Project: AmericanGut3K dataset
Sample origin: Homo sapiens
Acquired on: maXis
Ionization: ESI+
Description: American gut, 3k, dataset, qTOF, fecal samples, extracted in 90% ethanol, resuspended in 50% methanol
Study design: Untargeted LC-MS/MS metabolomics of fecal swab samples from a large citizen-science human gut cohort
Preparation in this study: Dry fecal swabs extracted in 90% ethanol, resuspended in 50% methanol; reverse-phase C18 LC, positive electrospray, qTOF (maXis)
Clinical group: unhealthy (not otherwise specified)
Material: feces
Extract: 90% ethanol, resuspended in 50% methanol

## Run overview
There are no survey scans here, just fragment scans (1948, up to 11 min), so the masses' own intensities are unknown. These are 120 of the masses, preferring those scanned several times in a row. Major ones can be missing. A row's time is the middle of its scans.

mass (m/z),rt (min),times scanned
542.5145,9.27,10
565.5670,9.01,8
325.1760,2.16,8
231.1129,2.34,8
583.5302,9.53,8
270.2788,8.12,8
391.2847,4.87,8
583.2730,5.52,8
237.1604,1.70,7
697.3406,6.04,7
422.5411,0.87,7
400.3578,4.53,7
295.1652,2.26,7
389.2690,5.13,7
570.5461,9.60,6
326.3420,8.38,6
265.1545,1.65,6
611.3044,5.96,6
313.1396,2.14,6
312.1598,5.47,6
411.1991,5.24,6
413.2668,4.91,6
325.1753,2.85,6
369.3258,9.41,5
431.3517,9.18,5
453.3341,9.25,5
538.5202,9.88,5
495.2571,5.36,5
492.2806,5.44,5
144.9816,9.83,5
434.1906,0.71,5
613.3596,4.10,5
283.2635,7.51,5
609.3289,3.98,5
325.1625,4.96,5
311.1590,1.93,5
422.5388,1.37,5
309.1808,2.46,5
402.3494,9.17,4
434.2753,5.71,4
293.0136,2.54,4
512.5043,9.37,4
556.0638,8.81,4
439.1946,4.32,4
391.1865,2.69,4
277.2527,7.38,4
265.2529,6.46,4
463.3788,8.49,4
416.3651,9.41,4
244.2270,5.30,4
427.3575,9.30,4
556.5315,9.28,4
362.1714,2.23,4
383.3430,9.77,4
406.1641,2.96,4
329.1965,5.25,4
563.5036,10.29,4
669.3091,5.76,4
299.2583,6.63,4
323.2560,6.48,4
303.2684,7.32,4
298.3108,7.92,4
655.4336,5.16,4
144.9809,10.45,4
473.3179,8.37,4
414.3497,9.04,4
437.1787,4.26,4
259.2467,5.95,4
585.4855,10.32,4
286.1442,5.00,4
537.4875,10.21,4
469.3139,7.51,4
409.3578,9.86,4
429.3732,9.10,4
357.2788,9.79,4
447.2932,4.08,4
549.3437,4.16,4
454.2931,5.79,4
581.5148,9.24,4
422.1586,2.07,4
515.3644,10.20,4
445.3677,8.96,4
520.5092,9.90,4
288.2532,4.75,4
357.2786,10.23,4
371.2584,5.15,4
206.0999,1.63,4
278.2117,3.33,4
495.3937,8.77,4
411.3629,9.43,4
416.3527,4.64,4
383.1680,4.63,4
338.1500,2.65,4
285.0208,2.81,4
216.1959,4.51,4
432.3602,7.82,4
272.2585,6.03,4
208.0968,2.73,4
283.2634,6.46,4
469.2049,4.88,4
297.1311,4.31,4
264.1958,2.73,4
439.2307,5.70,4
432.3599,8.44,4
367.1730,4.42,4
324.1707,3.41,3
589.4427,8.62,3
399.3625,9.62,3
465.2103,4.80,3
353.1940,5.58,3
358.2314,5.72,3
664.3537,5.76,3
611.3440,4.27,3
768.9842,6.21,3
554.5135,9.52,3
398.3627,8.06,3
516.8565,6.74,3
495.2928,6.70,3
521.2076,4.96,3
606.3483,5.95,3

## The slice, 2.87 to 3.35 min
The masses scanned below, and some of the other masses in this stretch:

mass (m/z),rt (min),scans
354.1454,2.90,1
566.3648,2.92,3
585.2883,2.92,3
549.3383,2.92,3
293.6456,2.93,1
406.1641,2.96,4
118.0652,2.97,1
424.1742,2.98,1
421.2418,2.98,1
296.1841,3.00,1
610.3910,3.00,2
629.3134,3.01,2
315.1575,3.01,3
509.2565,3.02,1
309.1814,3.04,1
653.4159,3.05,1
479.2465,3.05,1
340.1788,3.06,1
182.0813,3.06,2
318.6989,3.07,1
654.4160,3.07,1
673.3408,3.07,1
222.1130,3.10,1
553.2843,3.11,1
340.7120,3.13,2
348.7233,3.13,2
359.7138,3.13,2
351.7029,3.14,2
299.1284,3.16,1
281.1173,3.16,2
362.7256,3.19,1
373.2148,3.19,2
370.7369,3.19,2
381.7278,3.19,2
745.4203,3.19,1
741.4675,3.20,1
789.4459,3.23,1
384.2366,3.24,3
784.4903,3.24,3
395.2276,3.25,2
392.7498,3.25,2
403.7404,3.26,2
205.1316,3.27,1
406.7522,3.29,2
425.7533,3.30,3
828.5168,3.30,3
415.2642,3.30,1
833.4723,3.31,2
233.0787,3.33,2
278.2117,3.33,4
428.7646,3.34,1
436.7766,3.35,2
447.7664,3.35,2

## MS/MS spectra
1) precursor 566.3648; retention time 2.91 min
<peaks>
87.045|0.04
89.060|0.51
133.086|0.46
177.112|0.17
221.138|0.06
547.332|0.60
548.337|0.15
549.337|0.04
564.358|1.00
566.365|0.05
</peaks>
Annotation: Small ions: 133.086 C6H13O3+, 89.060 C4H9O2+. Possible markers: 133.086 (polyethylene glycol unit), 89.060 (polyethylene glycol unit). No confident formula. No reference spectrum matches.

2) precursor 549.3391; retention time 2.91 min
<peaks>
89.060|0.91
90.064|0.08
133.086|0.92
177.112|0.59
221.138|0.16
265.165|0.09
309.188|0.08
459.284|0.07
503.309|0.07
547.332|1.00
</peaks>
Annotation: Small ions: 133.086 C6H13O3+, 89.060 C4H9O2+. Possible markers: 133.086 (polyethylene glycol unit), 89.060 (polyethylene glycol unit). No confident formula. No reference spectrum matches.

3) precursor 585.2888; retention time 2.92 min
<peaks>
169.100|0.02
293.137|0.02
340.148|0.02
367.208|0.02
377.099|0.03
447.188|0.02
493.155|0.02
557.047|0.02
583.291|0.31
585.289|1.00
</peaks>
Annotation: Ion formula probably C24H50KO13+. This scan alone may not settle the call.

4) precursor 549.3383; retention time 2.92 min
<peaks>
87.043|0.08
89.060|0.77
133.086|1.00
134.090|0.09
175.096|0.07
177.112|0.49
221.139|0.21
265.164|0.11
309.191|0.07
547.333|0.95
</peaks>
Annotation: Small ions: 133.086 C6H13O3+, 89.060 C4H9O2+. Possible markers: 133.086 (polyethylene glycol unit), 89.060 (polyethylene glycol unit). No confident formula. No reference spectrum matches.

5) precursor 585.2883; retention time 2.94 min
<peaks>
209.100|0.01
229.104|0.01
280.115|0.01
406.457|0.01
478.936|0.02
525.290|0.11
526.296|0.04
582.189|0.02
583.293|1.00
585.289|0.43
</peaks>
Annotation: Ion formula probably C24H50KO13+. This scan alone may not settle the call. Much of the strong signal is not assigned to this ion.

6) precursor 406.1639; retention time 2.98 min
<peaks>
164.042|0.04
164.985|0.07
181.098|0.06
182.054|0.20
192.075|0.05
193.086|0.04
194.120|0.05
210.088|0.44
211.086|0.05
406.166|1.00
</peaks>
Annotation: Ion formula probably C19H25ClN5O3+. (p = 0.61).
Candidates for C19H24ClN5O3 [M+H]+, with the chance of each:
0.18 O=c1n(CCCN2CCN(c3cccc(Cl)c3)CC2)nc2n1C=CC(O)C2O
0.82 something else
Peak assignments:
181.098 = C9H13N2O2+
193.086 = C11H13O3+
210.088 = C9H12N3O3+
406.166 = precursor

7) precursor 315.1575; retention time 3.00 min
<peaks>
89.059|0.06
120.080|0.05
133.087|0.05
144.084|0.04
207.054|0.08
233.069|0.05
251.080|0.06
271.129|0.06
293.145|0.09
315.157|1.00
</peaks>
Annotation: Small ions: 133.087 C6H13O3+, 89.059 C4H9O2+. Possible markers: 133.087 (polyethylene glycol unit), 89.059 (polyethylene glycol unit). No confident formula. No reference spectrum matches.

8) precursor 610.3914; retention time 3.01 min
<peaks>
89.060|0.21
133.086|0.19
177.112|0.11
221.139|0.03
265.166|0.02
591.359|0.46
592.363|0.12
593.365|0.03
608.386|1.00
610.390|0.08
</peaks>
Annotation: Small ions: 133.086 C6H13O3+, 89.060 C4H9O2+. Possible markers: 133.086 (polyethylene glycol unit), 89.060 (polyethylene glycol unit). No confident formula. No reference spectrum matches.

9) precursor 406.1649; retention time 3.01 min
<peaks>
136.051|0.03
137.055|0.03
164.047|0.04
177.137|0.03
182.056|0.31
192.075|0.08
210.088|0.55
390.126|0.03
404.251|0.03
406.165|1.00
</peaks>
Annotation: Ion formula probably C19H25ClN5O3+. (p = 0.58).
Candidates for C19H24ClN5O3 [M+H]+, with the chance of each:
0.20 O=c1n(CCCN2CCN(c3cccc(Cl)c3)CC2)nc2n1C=CC(O)C2O
0.80 something else
Peak assignments:
136.051 = C6H6N3O+
164.047 = C6H11ClNO2+
182.056 = C7H8N3O3+
210.088 = C9H12N3O3+
406.165 = precursor

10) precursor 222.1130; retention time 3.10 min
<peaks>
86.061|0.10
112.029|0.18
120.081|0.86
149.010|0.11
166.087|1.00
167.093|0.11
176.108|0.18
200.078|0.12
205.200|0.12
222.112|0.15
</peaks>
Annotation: Ion formula probably C12H16NO3+. This spectrum alone may not be enough to confirm it. (p = 0.65).
Candidates for C12H15NO3 [M+H]+, with the chance of each:
0.40 3-phenyl-2-(propanoylamino)propanoic acid, CCC(=O)NC(Cc1ccccc1)C(=O)O
0.60 something else
Peak assignments:
86.061 = C4H8NO+
120.081 = C8H10N+
166.087 = C9H12NO2+ loss of C3H4O
222.112 = precursor

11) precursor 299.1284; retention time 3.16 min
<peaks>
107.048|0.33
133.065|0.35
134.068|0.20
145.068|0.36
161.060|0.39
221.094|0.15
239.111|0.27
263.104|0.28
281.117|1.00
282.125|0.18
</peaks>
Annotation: Tentatively Enterolactone, O=C1OCC(Cc2cccc(O)c2)C1Cc1cccc(O)c1 or a related isomer (C18H18O4, [M+H]+).

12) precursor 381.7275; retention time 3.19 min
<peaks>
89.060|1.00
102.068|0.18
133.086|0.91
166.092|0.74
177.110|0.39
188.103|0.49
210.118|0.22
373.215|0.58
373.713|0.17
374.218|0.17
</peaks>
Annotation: Small ions: 133.086 C6H13O3+. Possible markers: 133.086 (polyethylene glycol unit). No confident formula. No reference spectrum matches.

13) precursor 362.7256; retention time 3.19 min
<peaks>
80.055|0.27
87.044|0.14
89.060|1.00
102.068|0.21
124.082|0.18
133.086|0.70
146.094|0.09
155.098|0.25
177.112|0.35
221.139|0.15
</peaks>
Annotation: Small ions: 133.086 C6H13O3+, 87.044 C4H7O2+. Possible markers: 133.086 (polyethylene glycol unit). No confident formula. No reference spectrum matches.

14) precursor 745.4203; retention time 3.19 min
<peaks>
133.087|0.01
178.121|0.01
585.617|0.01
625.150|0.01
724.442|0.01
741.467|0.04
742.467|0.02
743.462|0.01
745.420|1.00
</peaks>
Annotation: Ion formula probably C32H66NaO17+. This scan alone may not settle the call.

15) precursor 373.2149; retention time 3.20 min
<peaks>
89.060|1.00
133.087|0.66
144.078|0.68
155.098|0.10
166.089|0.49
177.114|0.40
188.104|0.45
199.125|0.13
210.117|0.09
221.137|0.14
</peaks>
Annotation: Likely magnesium adduct ion: MgC11H33N4O8+. (p = 0.58)

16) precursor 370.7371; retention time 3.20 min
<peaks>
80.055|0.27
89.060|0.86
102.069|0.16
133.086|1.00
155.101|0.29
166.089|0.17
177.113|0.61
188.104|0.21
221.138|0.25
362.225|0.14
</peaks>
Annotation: Small ions: 133.086 C6H13O3+, 89.060 C4H9O2+. Possible markers: 133.086 (polyethylene glycol unit), 89.060 (polyethylene glycol unit). No confident formula. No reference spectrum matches.

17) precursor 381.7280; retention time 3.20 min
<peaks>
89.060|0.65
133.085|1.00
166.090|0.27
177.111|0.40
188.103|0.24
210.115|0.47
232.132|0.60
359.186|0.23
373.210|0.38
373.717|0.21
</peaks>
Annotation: Small ions: 89.060 C4H9O2+. Possible markers: 89.060 (polyethylene glycol unit). No confident formula. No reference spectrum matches.

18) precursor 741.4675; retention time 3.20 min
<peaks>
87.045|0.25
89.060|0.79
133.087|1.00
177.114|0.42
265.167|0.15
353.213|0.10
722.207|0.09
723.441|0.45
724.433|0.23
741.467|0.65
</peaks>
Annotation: Small ions: 89.060 C4H9O2+. Possible markers: 89.060 (polyethylene glycol unit). No confident formula. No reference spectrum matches.

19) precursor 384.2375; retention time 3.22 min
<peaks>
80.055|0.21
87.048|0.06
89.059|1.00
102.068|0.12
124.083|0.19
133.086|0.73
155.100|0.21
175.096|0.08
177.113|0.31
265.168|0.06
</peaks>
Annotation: Ion formula probably C20H34NO6+. This scan alone may not settle the call. (p = 0.88).
Peak assignments:
89.059 = C4H9O2+
133.086 = C6H13O3+
175.096 = C8H15O4+
177.113 = C8H17O4+

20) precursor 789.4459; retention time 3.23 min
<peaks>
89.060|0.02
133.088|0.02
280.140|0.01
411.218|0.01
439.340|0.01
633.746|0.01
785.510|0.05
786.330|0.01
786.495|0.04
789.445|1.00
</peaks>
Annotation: Composition C34H70NaO18+; not identified further. Another ion of the same compound would help confirm this.

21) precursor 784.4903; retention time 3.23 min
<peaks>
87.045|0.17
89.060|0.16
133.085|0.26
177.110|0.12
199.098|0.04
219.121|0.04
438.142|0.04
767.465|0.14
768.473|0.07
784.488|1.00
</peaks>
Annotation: Ion formula probably C34H74NO18+. This scan alone may not settle the call.

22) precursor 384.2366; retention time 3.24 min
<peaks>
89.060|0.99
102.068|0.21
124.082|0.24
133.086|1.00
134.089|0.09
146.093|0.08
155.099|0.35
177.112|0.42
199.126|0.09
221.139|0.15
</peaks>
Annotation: Ion formula probably C20H34NO6+. This scan alone may not settle the call. (p = 0.83).
Peak assignments:
89.060 = C4H9O2+
133.086 = C6H13O3+
177.112 = C8H17O4+
221.139 = C10H21O5+

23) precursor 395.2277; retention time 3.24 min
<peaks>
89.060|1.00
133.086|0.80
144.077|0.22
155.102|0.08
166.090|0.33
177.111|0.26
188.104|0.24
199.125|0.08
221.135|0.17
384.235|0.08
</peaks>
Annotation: Ion formula probably C18H35O9+. Another ion of the same compound would help confirm this. (p = 0.81).
Peak assignments:
89.060 = C4H9O2+
133.086 = C6H13O3+

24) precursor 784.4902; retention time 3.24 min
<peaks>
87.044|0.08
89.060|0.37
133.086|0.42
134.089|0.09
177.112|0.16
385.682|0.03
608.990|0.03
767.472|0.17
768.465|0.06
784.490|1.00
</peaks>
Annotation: Likely HO-PEG17-OH, OCCOCCOCCOCCOCCOCCOCCOCCOCCOCCOCCOCCOCCOCCOCCOCCOCCO (C34H70O18, [M+NH4]+). (p = 0.77). Likely class: Organooxygen compounds.
Candidates for C34H70O18 [M+NH4]+, with the chance of each:
0.77 HO-PEG17-OH, OCCOCCOCCOCCOCCOCCOCCOCCOCCOCCOCCOCCOCCOCCOCCOCCOCCO
0.23 something else
Peak assignments:
87.044 = C4H7O2+
89.060 = C4H9O2+
133.086 = C6H13O3+
177.112 = C8H17O4+
784.490 = precursor

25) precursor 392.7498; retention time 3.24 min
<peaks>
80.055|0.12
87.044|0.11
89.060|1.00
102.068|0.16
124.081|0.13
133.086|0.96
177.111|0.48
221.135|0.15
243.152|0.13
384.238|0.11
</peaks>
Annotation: Small ions: 133.086 C6H13O3+, 89.060 C4H9O2+, 87.044 C4H7O2+. Possible markers: 133.086 (polyethylene glycol unit), 89.060 (polyethylene glycol unit). No confident formula. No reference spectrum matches.

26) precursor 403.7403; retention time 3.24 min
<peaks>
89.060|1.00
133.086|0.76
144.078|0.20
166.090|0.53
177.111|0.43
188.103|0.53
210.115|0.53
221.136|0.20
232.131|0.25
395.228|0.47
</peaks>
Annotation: Small ions: 133.086 C6H13O3+, 89.060 C4H9O2+. Possible markers: 133.086 (polyethylene glycol unit), 89.060 (polyethylene glycol unit). No confident formula. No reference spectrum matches.

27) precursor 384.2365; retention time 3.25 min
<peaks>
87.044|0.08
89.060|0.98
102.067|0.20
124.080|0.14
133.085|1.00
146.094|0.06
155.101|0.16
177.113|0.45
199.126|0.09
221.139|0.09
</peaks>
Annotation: Small ions: 89.060 C4H9O2+, 87.044 C4H7O2+. Possible markers: 89.060 (polyethylene glycol unit). No confident formula. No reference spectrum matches.

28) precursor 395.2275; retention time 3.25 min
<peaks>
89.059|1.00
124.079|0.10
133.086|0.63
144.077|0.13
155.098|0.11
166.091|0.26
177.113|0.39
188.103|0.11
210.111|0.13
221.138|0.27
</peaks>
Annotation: Likely magnesium adduct ion: MgC18H33N3O5+. (p = 0.52)

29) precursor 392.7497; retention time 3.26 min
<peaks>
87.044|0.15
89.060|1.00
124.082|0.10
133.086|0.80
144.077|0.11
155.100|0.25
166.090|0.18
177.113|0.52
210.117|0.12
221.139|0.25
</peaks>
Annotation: Small ions: 144.077 C5H10N3O2+, 133.086 C6H13O3+, 89.060 C4H9O2+, 87.044 C4H7O2+. Possible markers: 133.086 (polyethylene glycol unit), 89.060 (polyethylene glycol unit). No confident formula. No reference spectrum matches.

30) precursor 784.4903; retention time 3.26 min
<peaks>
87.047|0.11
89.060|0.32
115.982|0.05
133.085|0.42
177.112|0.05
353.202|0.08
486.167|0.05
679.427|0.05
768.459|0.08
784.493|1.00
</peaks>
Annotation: Ion formula probably C34H74NO18+.

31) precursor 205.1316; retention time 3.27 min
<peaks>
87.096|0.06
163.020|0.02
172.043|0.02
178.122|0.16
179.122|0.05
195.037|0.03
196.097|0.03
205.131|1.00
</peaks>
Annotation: Composition C10H18N2NaO+; not identified further. This scan alone may not settle the call.

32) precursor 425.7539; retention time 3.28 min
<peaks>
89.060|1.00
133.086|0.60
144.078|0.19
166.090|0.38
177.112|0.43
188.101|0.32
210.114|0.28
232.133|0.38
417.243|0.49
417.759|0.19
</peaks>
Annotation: Small ions: 133.086 C6H13O3+, 89.060 C4H9O2+. Possible markers: 133.086 (polyethylene glycol unit), 89.060 (polyethylene glycol unit). No confident formula. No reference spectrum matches.

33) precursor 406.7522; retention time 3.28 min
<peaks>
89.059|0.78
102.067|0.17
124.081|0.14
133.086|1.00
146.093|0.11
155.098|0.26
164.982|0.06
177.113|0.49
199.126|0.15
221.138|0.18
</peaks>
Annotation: Small ions: 133.086 C6H13O3+. Possible markers: 133.086 (polyethylene glycol unit). No confident formula. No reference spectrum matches.

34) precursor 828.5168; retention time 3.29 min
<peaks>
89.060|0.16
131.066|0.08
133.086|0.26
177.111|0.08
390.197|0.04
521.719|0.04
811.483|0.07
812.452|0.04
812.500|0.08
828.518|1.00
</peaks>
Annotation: Likely OCCOCCOCCOCCOCCOCCOCCOCCOCCOCCOCCOCCOCCOCCOCCOCCOCCOCCO (C36H74O19, [M+NH4]+).

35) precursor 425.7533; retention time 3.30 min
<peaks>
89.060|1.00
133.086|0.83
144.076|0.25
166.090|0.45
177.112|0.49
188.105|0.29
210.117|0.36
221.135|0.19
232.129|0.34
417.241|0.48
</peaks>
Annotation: Small ions: 144.076 C5H10N3O2+, 133.086 C6H13O3+, 89.060 C4H9O2+. Possible markers: 133.086 (polyethylene glycol unit), 89.060 (polyethylene glycol unit). No confident formula. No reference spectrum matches.

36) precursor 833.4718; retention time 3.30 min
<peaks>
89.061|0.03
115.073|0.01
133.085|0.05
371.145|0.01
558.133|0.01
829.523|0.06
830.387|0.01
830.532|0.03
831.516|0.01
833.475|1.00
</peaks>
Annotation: Elutes with scan 34, and together they fit one molecule, C36H74O19, as [M+NH4]+ there and [M+Na]+ here. So this ion is probably C36H74NaO19+.

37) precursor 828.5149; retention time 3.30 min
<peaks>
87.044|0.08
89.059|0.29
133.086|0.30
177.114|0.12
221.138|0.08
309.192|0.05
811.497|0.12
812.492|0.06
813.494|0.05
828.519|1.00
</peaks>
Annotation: [M+NH4]+ of C36H74O19; best candidate, uncertain: OCCOCCOCCOCCOCCOCCOCCOCCOCCOCCOCCOCCOCCOCCOCCOCCOCCOCCO. This scan alone may not settle the call. (p = 0.65).
Candidates for C36H74O19 [M+NH4]+, with the chance of each:
0.65 OCCOCCOCCOCCOCCOCCOCCOCCOCCOCCOCCOCCOCCOCCOCCOCCOCCOCCO
0.35 something else
Peak assignments:
87.044 = C4H7O2+
89.059 = C4H9O2+
133.086 = C6H13O3+
221.138 = C10H21O5+
828.519 = precursor

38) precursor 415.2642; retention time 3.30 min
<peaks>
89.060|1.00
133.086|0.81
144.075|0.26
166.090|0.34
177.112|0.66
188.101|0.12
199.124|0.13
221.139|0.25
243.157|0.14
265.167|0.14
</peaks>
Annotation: Small ions: 133.086 C6H13O3+, 89.060 C4H9O2+. Possible markers: 133.086 (polyethylene glycol unit), 89.060 (polyethylene glycol unit). No confident formula. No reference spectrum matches.

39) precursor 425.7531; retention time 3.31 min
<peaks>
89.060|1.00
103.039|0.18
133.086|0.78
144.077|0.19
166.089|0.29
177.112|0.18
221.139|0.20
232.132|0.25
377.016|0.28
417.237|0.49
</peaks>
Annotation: Small ions: 144.077 C5H10N3O2+, 133.086 C6H13O3+, 89.060 C4H9O2+. Possible markers: 133.086 (polyethylene glycol unit), 89.060 (polyethylene glycol unit). No confident formula. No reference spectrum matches.

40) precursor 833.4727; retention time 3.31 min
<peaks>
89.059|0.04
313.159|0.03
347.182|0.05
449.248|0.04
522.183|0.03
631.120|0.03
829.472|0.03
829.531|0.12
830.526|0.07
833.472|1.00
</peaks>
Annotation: Appears at about the same time as scan 34, and the two masses fit one molecule, C36H74O19, as [M+NH4]+ there and [M+Na]+ here. So this ion is probably C36H74NaO19+.

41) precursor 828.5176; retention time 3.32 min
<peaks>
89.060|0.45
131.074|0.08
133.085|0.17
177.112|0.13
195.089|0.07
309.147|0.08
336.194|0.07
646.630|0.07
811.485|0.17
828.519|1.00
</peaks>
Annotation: Ion formula probably C36H78NO19+. This scan alone may not settle the call.

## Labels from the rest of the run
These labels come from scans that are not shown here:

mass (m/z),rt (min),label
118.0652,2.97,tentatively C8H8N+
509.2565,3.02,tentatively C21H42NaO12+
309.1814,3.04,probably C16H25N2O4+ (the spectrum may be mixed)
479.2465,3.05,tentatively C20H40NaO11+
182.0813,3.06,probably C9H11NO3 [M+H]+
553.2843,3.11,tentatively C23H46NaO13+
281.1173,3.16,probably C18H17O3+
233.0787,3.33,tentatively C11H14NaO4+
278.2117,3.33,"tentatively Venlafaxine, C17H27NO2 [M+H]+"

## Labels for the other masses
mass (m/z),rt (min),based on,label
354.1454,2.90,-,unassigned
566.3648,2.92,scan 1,unassigned
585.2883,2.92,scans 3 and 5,"tentatively C24H50KO13+, in a PEG-type series, so probably a contaminant"
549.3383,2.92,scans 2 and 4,unassigned
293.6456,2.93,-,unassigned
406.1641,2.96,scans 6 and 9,tentatively C19H25ClN5O3+
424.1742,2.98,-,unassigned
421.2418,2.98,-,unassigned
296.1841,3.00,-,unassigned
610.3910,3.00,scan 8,unassigned
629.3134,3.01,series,"probably a PEG-type polymer or detergent, in a series 44.026 Da apart in neutral mass"
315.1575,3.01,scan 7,unassigned
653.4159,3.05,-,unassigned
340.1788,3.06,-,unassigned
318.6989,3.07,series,"probably a PEG-type polymer or detergent, in a series 44.026 Da apart in neutral mass"
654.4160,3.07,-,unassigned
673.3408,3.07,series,"probably a PEG-type polymer or detergent, in a series 44.026 Da apart in neutral mass"
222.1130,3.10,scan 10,tentatively C12H16NO3+
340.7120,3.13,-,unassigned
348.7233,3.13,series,"probably a PEG-type polymer or detergent, in a series 44.026 Da apart in neutral mass"
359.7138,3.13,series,"probably a PEG-type polymer or detergent, in a series 44.026 Da apart in neutral mass"
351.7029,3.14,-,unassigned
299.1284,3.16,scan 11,"tentatively Enterolactone or an isomer, C18H18O4 [M+H]+"
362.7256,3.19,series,"probably a PEG-type polymer or detergent, in a series 44.026 Da apart in neutral mass"
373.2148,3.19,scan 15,probably a magnesium adduct ion
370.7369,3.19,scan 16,unassigned
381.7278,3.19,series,"probably a PEG-type polymer or detergent, in a series 44.026 Da apart in neutral mass"
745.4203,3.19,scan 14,tentatively C32H66NaO17+
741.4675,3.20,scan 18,unassigned
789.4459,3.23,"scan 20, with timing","probably [M+Na]+ of the molecule that gives 784.4903 (likely HO-PEG17-OH), usually a lab contaminant"
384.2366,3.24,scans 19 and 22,tentatively C20H34NO6+
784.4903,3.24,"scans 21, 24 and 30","likely HO-PEG17-OH, C34H70O18 [M+NH4]+, usually a lab contaminant"
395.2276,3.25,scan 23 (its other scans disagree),tentatively C18H35O9+
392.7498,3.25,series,"probably a PEG-type polymer or detergent, in a series 44.026 Da apart in neutral mass"
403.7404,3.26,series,"probably a PEG-type polymer or detergent, in a series 44.026 Da apart in neutral mass"
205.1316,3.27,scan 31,probably C10H18N2NaO+
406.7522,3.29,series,"probably a PEG-type polymer or detergent, in a series 44.026 Da apart in neutral mass"
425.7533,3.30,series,"probably a PEG-type polymer or detergent, in a series 44.026 Da apart in neutral mass"
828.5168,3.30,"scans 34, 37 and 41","likely OCCOCCOCCOCCOCCOCCOCCOCCOCCOCCOCCOCCOCCOCCOCCOCCOCCOCCO, C36H74O19 [M+NH4]+, usually a lab contaminant"
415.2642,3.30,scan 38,unassigned
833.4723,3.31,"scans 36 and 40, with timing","probably [M+Na]+ of the molecule that gives 828.5168 (C36H74O19), usually a lab contaminant"
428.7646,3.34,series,"probably a PEG-type polymer or detergent, in a series 44.026 Da apart in neutral mass"
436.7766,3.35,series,"probably a PEG-type polymer or detergent, in a series 44.026 Da apart in neutral mass"
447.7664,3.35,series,"probably a PEG-type polymer or detergent, in a series 44.026 Da apart in neutral mass"

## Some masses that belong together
- At 3.24 min, 2 masses probably come from one molecule, likely HO-PEG17-OH (C34H70O18), usually a lab contaminant: 784.4903 [M+NH4]+ and 789.4459 [M+Na]+.
- At 3.30 min, 2 masses probably come from one molecule, likely OCCOCCOCCOCCOCCOCCOCCOCCOCCOCCOCCOCCOCCOCCOCCOCCOCCOCCO (C36H74O19), usually a lab contaminant: 828.5168 [M+NH4]+ and 833.4723 [M+Na]+.